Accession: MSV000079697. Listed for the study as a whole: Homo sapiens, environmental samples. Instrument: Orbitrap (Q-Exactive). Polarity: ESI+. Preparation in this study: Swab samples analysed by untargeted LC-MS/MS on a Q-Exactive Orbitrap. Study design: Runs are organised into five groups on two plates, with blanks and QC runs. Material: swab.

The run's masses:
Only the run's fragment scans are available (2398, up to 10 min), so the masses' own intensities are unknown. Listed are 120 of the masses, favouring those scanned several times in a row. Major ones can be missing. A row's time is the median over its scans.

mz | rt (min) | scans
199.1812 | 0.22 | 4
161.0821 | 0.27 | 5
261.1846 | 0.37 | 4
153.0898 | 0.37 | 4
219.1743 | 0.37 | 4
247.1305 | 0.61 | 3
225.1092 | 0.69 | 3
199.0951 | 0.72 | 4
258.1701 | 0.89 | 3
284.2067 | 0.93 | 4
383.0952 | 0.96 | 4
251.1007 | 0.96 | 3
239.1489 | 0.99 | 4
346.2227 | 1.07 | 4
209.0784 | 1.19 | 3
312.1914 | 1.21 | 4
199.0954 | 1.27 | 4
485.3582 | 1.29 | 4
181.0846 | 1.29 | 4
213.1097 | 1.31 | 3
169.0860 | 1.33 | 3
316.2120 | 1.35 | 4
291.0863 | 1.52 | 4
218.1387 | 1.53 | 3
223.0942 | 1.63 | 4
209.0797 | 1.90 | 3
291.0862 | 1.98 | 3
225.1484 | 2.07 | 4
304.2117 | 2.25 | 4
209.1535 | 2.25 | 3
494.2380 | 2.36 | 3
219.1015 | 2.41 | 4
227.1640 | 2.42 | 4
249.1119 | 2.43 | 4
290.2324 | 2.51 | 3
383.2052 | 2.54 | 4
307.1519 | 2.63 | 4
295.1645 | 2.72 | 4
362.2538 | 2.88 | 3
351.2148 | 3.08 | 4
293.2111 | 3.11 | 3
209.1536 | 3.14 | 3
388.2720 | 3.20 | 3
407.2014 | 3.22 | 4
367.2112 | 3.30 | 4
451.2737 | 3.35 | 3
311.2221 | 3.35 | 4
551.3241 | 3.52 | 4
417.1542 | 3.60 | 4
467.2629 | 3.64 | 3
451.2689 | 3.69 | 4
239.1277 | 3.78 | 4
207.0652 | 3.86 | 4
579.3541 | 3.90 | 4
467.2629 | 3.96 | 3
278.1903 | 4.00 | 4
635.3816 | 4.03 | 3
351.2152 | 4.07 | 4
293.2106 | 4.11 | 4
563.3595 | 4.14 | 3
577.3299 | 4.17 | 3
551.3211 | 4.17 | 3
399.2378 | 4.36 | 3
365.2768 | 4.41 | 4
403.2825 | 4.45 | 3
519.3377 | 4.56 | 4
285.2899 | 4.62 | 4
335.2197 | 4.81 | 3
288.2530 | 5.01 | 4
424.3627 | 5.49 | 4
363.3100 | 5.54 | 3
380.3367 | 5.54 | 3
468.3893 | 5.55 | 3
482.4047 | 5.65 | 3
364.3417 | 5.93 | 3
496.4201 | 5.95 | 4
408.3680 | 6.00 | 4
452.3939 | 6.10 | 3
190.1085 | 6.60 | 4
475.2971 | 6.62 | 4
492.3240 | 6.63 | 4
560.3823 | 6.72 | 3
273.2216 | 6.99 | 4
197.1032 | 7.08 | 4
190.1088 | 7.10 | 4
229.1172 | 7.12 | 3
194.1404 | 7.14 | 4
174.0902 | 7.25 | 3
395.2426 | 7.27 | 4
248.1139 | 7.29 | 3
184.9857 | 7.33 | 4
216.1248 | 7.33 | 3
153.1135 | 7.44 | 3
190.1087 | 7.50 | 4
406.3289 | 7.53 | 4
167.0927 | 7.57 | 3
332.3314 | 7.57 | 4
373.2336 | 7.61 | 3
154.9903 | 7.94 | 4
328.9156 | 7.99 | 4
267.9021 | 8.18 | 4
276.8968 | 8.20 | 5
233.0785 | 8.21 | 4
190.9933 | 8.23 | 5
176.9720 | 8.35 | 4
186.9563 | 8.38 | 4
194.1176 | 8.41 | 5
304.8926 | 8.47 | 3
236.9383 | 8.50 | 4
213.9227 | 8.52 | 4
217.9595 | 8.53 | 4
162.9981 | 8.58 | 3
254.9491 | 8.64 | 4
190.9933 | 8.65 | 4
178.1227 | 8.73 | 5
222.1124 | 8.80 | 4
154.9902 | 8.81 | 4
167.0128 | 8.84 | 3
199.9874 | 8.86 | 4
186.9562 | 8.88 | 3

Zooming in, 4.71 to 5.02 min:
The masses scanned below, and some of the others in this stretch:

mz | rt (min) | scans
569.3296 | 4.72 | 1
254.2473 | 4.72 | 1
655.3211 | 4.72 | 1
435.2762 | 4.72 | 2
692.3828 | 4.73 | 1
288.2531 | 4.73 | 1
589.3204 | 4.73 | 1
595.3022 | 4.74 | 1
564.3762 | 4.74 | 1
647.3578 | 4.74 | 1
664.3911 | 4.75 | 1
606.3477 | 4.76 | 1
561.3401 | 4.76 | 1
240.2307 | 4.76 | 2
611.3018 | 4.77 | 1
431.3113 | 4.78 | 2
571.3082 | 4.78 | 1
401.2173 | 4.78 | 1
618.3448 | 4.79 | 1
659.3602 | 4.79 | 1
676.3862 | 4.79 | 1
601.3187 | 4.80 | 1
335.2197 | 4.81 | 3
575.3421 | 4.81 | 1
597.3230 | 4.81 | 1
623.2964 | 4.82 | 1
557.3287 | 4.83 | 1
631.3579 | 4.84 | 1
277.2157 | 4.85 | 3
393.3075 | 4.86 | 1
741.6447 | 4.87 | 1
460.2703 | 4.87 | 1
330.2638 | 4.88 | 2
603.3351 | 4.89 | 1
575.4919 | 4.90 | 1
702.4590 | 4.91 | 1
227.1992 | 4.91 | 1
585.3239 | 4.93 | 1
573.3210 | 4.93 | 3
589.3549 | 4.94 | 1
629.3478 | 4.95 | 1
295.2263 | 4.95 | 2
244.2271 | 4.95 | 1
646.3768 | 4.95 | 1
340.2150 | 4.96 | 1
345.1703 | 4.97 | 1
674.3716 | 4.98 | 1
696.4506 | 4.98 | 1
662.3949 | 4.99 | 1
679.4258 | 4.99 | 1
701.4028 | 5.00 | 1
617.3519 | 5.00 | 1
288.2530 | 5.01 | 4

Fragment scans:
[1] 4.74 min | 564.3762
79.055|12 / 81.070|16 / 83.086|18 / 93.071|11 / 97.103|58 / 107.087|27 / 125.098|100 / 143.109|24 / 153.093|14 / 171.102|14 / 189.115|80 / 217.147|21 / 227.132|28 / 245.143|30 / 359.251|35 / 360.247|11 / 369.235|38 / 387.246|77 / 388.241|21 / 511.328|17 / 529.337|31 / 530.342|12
Best ion formula, uncertain: C28H54NO10+. This scan alone may not settle the call.

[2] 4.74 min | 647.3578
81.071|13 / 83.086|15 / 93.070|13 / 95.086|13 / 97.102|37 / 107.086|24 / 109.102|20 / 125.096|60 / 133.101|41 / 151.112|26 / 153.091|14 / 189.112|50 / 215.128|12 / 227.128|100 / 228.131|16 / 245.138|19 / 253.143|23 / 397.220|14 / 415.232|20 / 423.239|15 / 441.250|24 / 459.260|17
Small ions: 151.112 C10H15O+, 133.101 C10H13+, 125.096 C8H13O+, 109.102 C8H13+, 107.086 C8H11+, 97.102 C7H13+, 95.086 C7H11+, 93.070 C7H9+, 83.086 C6H11+, 81.071 C6H9+.

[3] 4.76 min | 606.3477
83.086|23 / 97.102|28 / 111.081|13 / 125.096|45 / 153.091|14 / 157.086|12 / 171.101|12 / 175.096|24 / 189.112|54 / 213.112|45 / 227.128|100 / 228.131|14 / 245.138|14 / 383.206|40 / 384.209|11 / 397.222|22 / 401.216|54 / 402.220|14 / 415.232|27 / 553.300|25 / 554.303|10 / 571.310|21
Best ion formula, uncertain: C29H52NO12+.
Peaks: 83.086 = C6H11+; 97.102 = C7H13+; 111.081 = C7H11O+; 125.096 = C8H13O+; 153.091 = C9H13O2+; 157.086 = C8H13O3+; 171.101 = C9H15O3+; 175.096 = C8H15O4+; 189.112 = C9H17O4+; 213.112 = C11H17O4+; 227.128 = C12H19O4+; 245.138 = C12H21O5+; 383.206 = C20H31O7+; 397.222 = C21H33O7+; 401.216 = C20H33O8+; 415.232 = C21H35O8+; 553.300 = C29H45O10+ (2 H2O + NH3 lost); 571.310 = C29H47O11+ (H2O + NH3 lost)

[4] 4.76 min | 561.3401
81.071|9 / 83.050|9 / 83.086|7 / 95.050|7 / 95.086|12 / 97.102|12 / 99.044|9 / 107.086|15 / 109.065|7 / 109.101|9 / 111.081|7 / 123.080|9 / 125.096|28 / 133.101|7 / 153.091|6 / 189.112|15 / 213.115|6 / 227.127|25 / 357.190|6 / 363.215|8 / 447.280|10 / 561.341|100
Likely formula C30H50O8 ([M+Na]+, ion C30H50NaO8+). This scan alone may not settle the call. Confidence 0.75.
Peaks: 81.071 = C6H9+; 83.050 = C5H7O+; 83.086 = C6H11+; 95.050 = C6H7O+; 95.086 = C7H11+; 97.102 = C7H13+; 99.044 = C5H7O2+; 107.086 = C8H11+; 109.065 = C7H9O+; 109.101 = C8H13+; 111.081 = C7H11O+; 123.080 = C8H11O+; 125.096 = C8H13O+; 133.101 = C10H13+; 153.091 = C9H13O2+; 189.112 = C9H17O4+; 227.127 = C12H19O4+; 363.215 = C19H32NaO5+; 561.341 = C30H50NaO8+ (precursor)

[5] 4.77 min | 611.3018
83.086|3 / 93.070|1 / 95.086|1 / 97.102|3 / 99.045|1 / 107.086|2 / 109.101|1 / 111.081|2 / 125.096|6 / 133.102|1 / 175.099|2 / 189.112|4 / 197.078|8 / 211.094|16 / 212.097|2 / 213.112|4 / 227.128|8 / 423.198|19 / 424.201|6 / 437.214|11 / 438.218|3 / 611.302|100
Best ion formula, uncertain: C29H48NaO12+.
Peaks: 83.086 = C6H11+; 93.070 = C7H9+; 95.086 = C7H11+; 97.102 = C7H13+; 99.045 = C5H7O2+; 107.086 = C8H11+; 109.101 = C8H13+; 111.081 = C7H11O+; 125.096 = C8H13O+; 133.102 = C10H13+; 189.112 = C9H17O4+; 197.078 = C8H14NaO4+; 211.094 = C9H16NaO4+; 213.112 = C11H17O4+; 227.128 = C12H19O4+; 423.198 = C20H32NaO8+; 437.214 = C21H34NaO8+; 611.302 = C29H48NaO12+ (precursor)

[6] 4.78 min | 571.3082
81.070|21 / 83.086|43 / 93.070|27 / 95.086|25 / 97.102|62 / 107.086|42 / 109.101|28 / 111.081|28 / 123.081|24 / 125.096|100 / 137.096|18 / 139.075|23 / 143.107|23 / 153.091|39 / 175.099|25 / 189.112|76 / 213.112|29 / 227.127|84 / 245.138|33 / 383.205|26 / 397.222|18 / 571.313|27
Best ion formula, uncertain: C29H47O11+. This scan alone may not settle the call. Confidence 0.61.
Peaks: 81.070 = C6H9+; 83.086 = C6H11+; 93.070 = C7H9+; 95.086 = C7H11+; 97.102 = C7H13+; 107.086 = C8H11+; 109.101 = C8H13+; 111.081 = C7H11O+; 123.081 = C8H11O+; 125.096 = C8H13O+; 137.096 = C9H13O+; 139.075 = C8H11O2+; 143.107 = C8H15O2+; 153.091 = C9H13O2+; 189.112 = C9H17O4+; 213.112 = C11H17O4+; 227.127 = C12H19O4+; 245.138 = C12H21O5+; 383.205 = C20H31O7+; 397.222 = C21H33O7+; 571.313 = C29H47O11+ (precursor)

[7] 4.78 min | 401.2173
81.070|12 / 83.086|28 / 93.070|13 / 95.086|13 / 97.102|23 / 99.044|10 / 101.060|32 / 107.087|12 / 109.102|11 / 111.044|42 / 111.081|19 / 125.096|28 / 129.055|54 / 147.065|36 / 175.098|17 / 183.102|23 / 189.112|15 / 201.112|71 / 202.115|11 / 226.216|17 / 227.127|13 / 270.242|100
The ion is C20H33O8+. Confidence 0.91.
Peaks: 81.070 = C6H9+; 83.086 = C6H11+; 93.070 = C7H9+; 95.086 = C7H11+; 97.102 = C7H13+; 99.044 = C5H7O2+; 101.060 = C5H9O2+; 109.102 = C8H13+; 111.044 = C6H7O2+; 111.081 = C7H11O+; 125.096 = C8H13O+; 129.055 = C6H9O3+; 147.065 = C6H11O4+; 183.102 = C10H15O3+; 189.112 = C9H17O4+; 201.112 = C10H17O4+

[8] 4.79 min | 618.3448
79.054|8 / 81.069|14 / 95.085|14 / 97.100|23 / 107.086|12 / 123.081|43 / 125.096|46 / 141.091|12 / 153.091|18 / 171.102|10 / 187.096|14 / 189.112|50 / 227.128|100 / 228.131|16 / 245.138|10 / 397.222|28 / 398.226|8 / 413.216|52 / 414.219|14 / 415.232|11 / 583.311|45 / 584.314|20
Small ions: 141.091 C8H13O2+, 125.096 C8H13O+, 123.081 C8H11O+, 107.086 C8H11+, 81.069 C6H9+, 79.054 C6H7+.

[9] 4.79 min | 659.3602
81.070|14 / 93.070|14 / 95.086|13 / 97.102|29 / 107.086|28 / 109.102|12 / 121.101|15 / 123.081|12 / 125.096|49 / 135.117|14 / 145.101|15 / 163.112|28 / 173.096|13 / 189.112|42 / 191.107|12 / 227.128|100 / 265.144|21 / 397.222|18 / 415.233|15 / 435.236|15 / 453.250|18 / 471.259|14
Small ions: 163.112 C11H15O+, 145.101 C11H13+, 135.117 C10H15+, 125.096 C8H13O+, 123.081 C8H11O+, 121.101 C9H13+, 109.102 C8H13+, 107.086 C8H11+, 97.102 C7H13+, 95.086 C7H11+, 93.070 C7H9+, 81.070 C6H9+.

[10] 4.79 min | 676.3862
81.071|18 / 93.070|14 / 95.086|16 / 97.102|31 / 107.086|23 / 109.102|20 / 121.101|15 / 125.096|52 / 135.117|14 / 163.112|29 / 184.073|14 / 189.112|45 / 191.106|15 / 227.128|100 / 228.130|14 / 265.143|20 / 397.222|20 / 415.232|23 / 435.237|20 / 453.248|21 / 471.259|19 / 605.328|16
Candidate ion formulas, none certain: C40H54NO8+ 0.10. Small ions: 163.112 C11H15O+, 135.117 C10H15+, 125.096 C8H13O+, 121.101 C9H13+, 109.102 C8H13+, 107.086 C8H11+, 97.102 C7H13+, 95.086 C7H11+, 93.070 C7H9+, 81.071 C6H9+.

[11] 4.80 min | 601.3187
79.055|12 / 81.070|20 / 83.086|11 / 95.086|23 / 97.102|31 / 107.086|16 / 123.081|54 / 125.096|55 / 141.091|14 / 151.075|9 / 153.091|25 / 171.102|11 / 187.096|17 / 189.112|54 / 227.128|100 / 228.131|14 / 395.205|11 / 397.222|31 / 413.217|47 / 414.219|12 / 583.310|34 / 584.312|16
Likely formula C30H48O12 ([M+H]+, ion C30H49O12+). This scan alone may not settle the call. Confidence 0.71.
Peaks: 79.055 = C6H7+; 81.070 = C6H9+; 83.086 = C6H11+; 95.086 = C7H11+; 97.102 = C7H13+; 107.086 = C8H11+; 123.081 = C8H11O+; 125.096 = C8H13O+; 141.091 = C8H13O2+; 151.075 = C9H11O2+; 153.091 = C9H13O2+; 171.102 = C9H15O3+; 187.096 = C9H15O4+; 189.112 = C9H17O4+; 227.128 = C12H19O4+; 395.205 = C21H31O7+; 397.222 = C21H33O7+; 413.217 = C21H33O8+; 583.310 = C30H47O11+ (H2O lost)

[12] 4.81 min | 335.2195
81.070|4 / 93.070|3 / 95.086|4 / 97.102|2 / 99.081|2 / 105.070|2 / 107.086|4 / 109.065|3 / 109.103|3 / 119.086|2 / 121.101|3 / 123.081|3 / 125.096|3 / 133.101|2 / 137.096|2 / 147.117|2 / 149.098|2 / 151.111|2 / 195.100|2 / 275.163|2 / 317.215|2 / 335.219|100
Likely formula C18H32O4 ([M+Na]+, ion C18H32NaO4+). This scan alone may not settle the call. Confidence 0.74.
Peaks: 81.070 = C6H9+; 93.070 = C7H9+; 95.086 = C7H11+; 97.102 = C7H13+; 99.081 = C6H11O+; 105.070 = C8H9+; 107.086 = C8H11+; 109.065 = C7H9O+; 119.086 = C9H11+; 121.101 = C9H13+; 123.081 = C8H11O+; 125.096 = C8H13O+; 133.101 = C10H13+; 137.096 = C9H13O+; 147.117 = C11H15+; 151.111 = C10H15O+; 195.100 = C9H16NaO3+; 275.163 = C15H24NaO3+ (C3H8O lost); 335.219 = C18H32NaO4+ (precursor)

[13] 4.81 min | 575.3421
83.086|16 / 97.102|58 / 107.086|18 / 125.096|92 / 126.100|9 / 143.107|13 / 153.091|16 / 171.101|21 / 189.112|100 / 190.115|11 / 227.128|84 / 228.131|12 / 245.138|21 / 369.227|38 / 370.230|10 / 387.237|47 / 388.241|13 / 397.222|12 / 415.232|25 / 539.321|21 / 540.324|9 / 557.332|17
Best ion formula, uncertain: C29H51O11+.
Peaks: 83.086 = C6H11+; 97.102 = C7H13+; 107.086 = C8H11+; 125.096 = C8H13O+; 143.107 = C8H15O2+; 153.091 = C9H13O2+; 171.101 = C9H15O3+; 189.112 = C9H17O4+; 227.128 = C12H19O4+; 245.138 = C12H21O5+; 369.227 = C20H33O6+; 387.237 = C20H35O7+; 397.222 = C21H33O7+; 415.232 = C21H35O8+; 539.321 = C29H47O9+ (2 H2O lost); 557.332 = C29H49O10+ (H2O lost)

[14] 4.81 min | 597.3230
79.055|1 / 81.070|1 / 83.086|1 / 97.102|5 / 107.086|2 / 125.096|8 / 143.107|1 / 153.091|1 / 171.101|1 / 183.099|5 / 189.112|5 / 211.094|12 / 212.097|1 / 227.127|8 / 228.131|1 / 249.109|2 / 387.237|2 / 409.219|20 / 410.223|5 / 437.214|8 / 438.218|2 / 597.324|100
Best ion formula, uncertain: C29H50NaO11+.
Peaks: 79.055 = C6H7+; 81.070 = C6H9+; 83.086 = C6H11+; 97.102 = C7H13+; 107.086 = C8H11+; 125.096 = C8H13O+; 143.107 = C8H15O2+; 153.091 = C9H13O2+; 171.101 = C9H15O3+; 183.099 = C8H16NaO3+; 189.112 = C9H17O4+; 211.094 = C9H16NaO4+; 227.127 = C12H19O4+; 249.109 = C12H18NaO4+; 409.219 = C20H34NaO7+; 437.214 = C21H34NaO8+; 597.324 = C29H50NaO11+ (precursor)

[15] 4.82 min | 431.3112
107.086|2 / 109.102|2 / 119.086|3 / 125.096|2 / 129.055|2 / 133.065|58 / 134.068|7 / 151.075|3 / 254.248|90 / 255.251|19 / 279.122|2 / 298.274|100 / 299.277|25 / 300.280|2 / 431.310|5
Best ion formula, uncertain: C22H43N2O6+. This scan alone may not settle the call. Confidence 0.70.
Peaks: 133.065 = C9H9O+; 254.248 = C16H32NO+; 298.274 = C18H36NO2+; 431.310 = C22H43N2O6+ (precursor)
Possible structures for C22H42N2O6 [M+H]+ (probability): CCCCCCCCCCCCCC(=O)N(CCO)CCN(CC(=O)O)CC(=O)O: 29%; not listed: 71%

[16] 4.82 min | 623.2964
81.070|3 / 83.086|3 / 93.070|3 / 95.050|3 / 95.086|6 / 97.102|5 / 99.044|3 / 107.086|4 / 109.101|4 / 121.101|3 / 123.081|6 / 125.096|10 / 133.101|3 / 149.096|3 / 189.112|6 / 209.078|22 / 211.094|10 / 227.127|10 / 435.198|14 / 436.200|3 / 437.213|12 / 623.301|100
Small ions: 149.096 C10H13O+, 133.101 C10H13+, 125.096 C8H13O+, 123.081 C8H11O+, 121.101 C9H13+, 109.101 C8H13+, 107.086 C8H11+, 99.044 C5H7O2+, 97.102 C7H13+, 95.086 C7H11+, 95.050 C6H7O+, 93.070 C7H9+, 83.086 C6H11+, 81.070 C6H9+.

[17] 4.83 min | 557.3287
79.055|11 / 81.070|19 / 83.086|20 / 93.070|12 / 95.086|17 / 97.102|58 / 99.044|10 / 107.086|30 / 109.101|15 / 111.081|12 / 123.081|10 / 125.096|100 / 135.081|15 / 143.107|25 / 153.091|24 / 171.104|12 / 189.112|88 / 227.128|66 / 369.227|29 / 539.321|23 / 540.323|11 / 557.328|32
Candidate ion formulas, none certain: C27H50NaO10+ 0.20. Small ions: 143.107 C8H15O2+, 135.081 C9H11O+, 125.096 C8H13O+, 123.081 C8H11O+, 111.081 C7H11O+, 109.101 C8H13+, 107.086 C8H11+, 99.044 C5H7O2+, 97.102 C7H13+, 95.086 C7H11+, 93.070 C7H9+, 83.086 C6H11+, 81.070 C6H9+, 79.055 C6H7+.

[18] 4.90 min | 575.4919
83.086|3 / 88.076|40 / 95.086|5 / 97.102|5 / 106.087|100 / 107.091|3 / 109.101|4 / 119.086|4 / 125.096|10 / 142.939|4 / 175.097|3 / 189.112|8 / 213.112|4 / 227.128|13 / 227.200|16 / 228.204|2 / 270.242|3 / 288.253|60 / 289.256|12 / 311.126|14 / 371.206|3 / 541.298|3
Small ions: 125.096 C8H13O+, 106.087 C4H12NO2+, 97.102 C7H13+, 88.076 C4H10NO+.

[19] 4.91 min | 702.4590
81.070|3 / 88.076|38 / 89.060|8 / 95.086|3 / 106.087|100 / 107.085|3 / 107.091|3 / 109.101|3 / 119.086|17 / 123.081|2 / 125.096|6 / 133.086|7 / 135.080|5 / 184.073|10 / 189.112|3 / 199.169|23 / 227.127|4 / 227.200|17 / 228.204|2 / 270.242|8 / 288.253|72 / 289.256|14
Candidate ion formulas, none certain: C40H64NO9+ 0.38. Small ions: 133.086 C6H13O3+, 125.096 C8H13O+, 119.086 C9H11+, 106.087 C4H12NO2+, 89.060 C4H9O2+, 88.076 C4H10NO+.

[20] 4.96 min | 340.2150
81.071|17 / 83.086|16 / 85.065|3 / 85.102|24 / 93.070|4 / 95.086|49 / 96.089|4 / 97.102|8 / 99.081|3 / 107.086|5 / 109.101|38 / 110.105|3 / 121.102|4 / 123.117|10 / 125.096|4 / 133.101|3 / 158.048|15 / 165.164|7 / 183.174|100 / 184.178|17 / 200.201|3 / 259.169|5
Likely formula C15H30O5S ([M+NH4]+, ion C15H34NO5S+). Another ion of the same compound would help confirm this. Confidence 0.91.
Peaks: 81.071 = C6H9+; 83.086 = C6H11+; 85.102 = C6H13+; 95.086 = C7H11+; 97.102 = C7H13+; 107.086 = C8H11+; 109.101 = C8H13+; 123.117 = C9H15+; 165.164 = C12H21+; 183.174 = C12H23O+

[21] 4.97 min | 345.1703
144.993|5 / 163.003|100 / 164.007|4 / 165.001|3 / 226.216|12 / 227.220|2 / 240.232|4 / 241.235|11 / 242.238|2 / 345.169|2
Elutes with scan 20, and together they fit one molecule, C15H30O5S, as [M+NH4]+ there and [M+Na]+ here. So this ion is probably C15H30NaO5S+.
Peaks: 144.993 = C3H6NaO3S+; 345.169 = C15H30NaO5S+ (precursor)
Possible structures for C15H30O5S [M+Na]+ (probability): 1-dodecanoyloxypropane-1-sulfonic acid, CCCCCCCCCCCC(=O)OC(CC)S(=O)(=O)O: 6%; 2-hydroxypropylsulfonyl dodecanoate, CCCCCCCCCCCC(=O)OS(=O)(=O)CC(C)O: 4%; not listed: 90%

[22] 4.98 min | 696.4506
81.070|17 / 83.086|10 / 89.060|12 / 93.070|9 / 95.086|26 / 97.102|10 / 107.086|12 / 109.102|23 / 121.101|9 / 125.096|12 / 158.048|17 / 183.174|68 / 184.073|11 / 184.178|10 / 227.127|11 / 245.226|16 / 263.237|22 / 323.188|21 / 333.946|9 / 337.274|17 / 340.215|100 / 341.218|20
Small ions: 125.096 C8H13O+, 121.101 C9H13+, 109.102 C8H13+, 107.086 C8H11+, 97.102 C7H13+, 95.086 C7H11+, 93.070 C7H9+, 89.060 C4H9O2+, 83.086 C6H11+, 81.070 C6H9+.

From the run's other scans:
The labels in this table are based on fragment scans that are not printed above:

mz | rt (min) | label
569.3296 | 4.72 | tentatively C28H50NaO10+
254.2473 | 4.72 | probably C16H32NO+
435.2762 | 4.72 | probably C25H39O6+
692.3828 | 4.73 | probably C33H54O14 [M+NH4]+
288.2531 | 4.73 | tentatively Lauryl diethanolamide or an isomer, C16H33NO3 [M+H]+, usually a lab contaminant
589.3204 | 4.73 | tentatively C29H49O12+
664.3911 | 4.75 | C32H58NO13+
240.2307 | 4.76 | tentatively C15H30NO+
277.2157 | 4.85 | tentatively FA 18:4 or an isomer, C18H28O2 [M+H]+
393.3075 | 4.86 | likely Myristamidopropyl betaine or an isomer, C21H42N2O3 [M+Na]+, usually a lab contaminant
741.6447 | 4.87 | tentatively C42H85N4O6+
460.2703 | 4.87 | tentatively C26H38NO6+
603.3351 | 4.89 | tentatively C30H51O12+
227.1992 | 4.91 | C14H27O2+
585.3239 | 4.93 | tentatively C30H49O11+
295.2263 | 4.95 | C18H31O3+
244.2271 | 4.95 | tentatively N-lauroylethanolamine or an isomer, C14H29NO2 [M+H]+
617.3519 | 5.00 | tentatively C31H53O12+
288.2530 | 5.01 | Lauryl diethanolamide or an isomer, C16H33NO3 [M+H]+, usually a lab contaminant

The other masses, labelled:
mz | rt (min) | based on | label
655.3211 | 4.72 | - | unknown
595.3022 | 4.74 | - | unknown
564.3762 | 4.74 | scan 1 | tentatively C28H54NO10+
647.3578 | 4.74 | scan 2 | unknown
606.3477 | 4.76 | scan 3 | tentatively C29H52NO12+
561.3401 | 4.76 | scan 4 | probably C30H50O8 [M+Na]+
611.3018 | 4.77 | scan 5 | tentatively C29H48NaO12+
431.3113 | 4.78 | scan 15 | tentatively C22H43N2O6+
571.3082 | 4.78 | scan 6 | tentatively C29H47O11+
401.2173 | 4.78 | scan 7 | C20H33O8+
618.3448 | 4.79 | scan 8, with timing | probably [M+NH4]+ of the molecule that gives 601.3187 (C30H48O12)
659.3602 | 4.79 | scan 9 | unknown
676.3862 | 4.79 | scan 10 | unknown
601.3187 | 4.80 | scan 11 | probably C30H48O12 [M+H]+
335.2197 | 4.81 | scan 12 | probably C18H32O4 [M+Na]+
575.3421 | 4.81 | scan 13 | tentatively C29H51O11+
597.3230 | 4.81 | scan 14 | tentatively C29H50NaO11+
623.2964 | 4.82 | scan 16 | unknown
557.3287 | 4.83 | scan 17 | unknown
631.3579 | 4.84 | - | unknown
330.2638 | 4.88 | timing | probably [M+NH4]+ of the molecule that gives 335.2197 (C18H32O4)
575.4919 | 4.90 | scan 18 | unknown
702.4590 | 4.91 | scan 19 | unknown
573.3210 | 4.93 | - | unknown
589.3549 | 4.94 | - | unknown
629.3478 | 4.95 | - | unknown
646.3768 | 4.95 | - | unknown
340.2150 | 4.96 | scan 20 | probably C15H30O5S [M+NH4]+
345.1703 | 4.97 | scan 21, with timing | probably [M+Na]+ of the molecule that gives 340.2150 (C15H30O5S)
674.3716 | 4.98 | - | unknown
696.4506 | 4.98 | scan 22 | unknown
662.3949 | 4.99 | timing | probably [2M+NH4]+ of the molecule that gives 340.2150 (C15H30O5S)
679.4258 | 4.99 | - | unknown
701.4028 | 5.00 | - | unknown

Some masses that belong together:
- At 4.80 min, 2 masses probably come from one molecule, C30H48O12: 601.3187 [M+H]+ and 618.3448 [M+NH4]+.
- At 4.81 min, 2 masses probably come from one molecule, C18H32O4: 335.2197 [M+Na]+ and 330.2638 [M+NH4]+.
- At 4.96 min, 3 masses probably come from one molecule, C15H30O5S: 340.2150 [M+NH4]+, 345.1703 [M+Na]+ and 662.3949 [2M+NH4]+.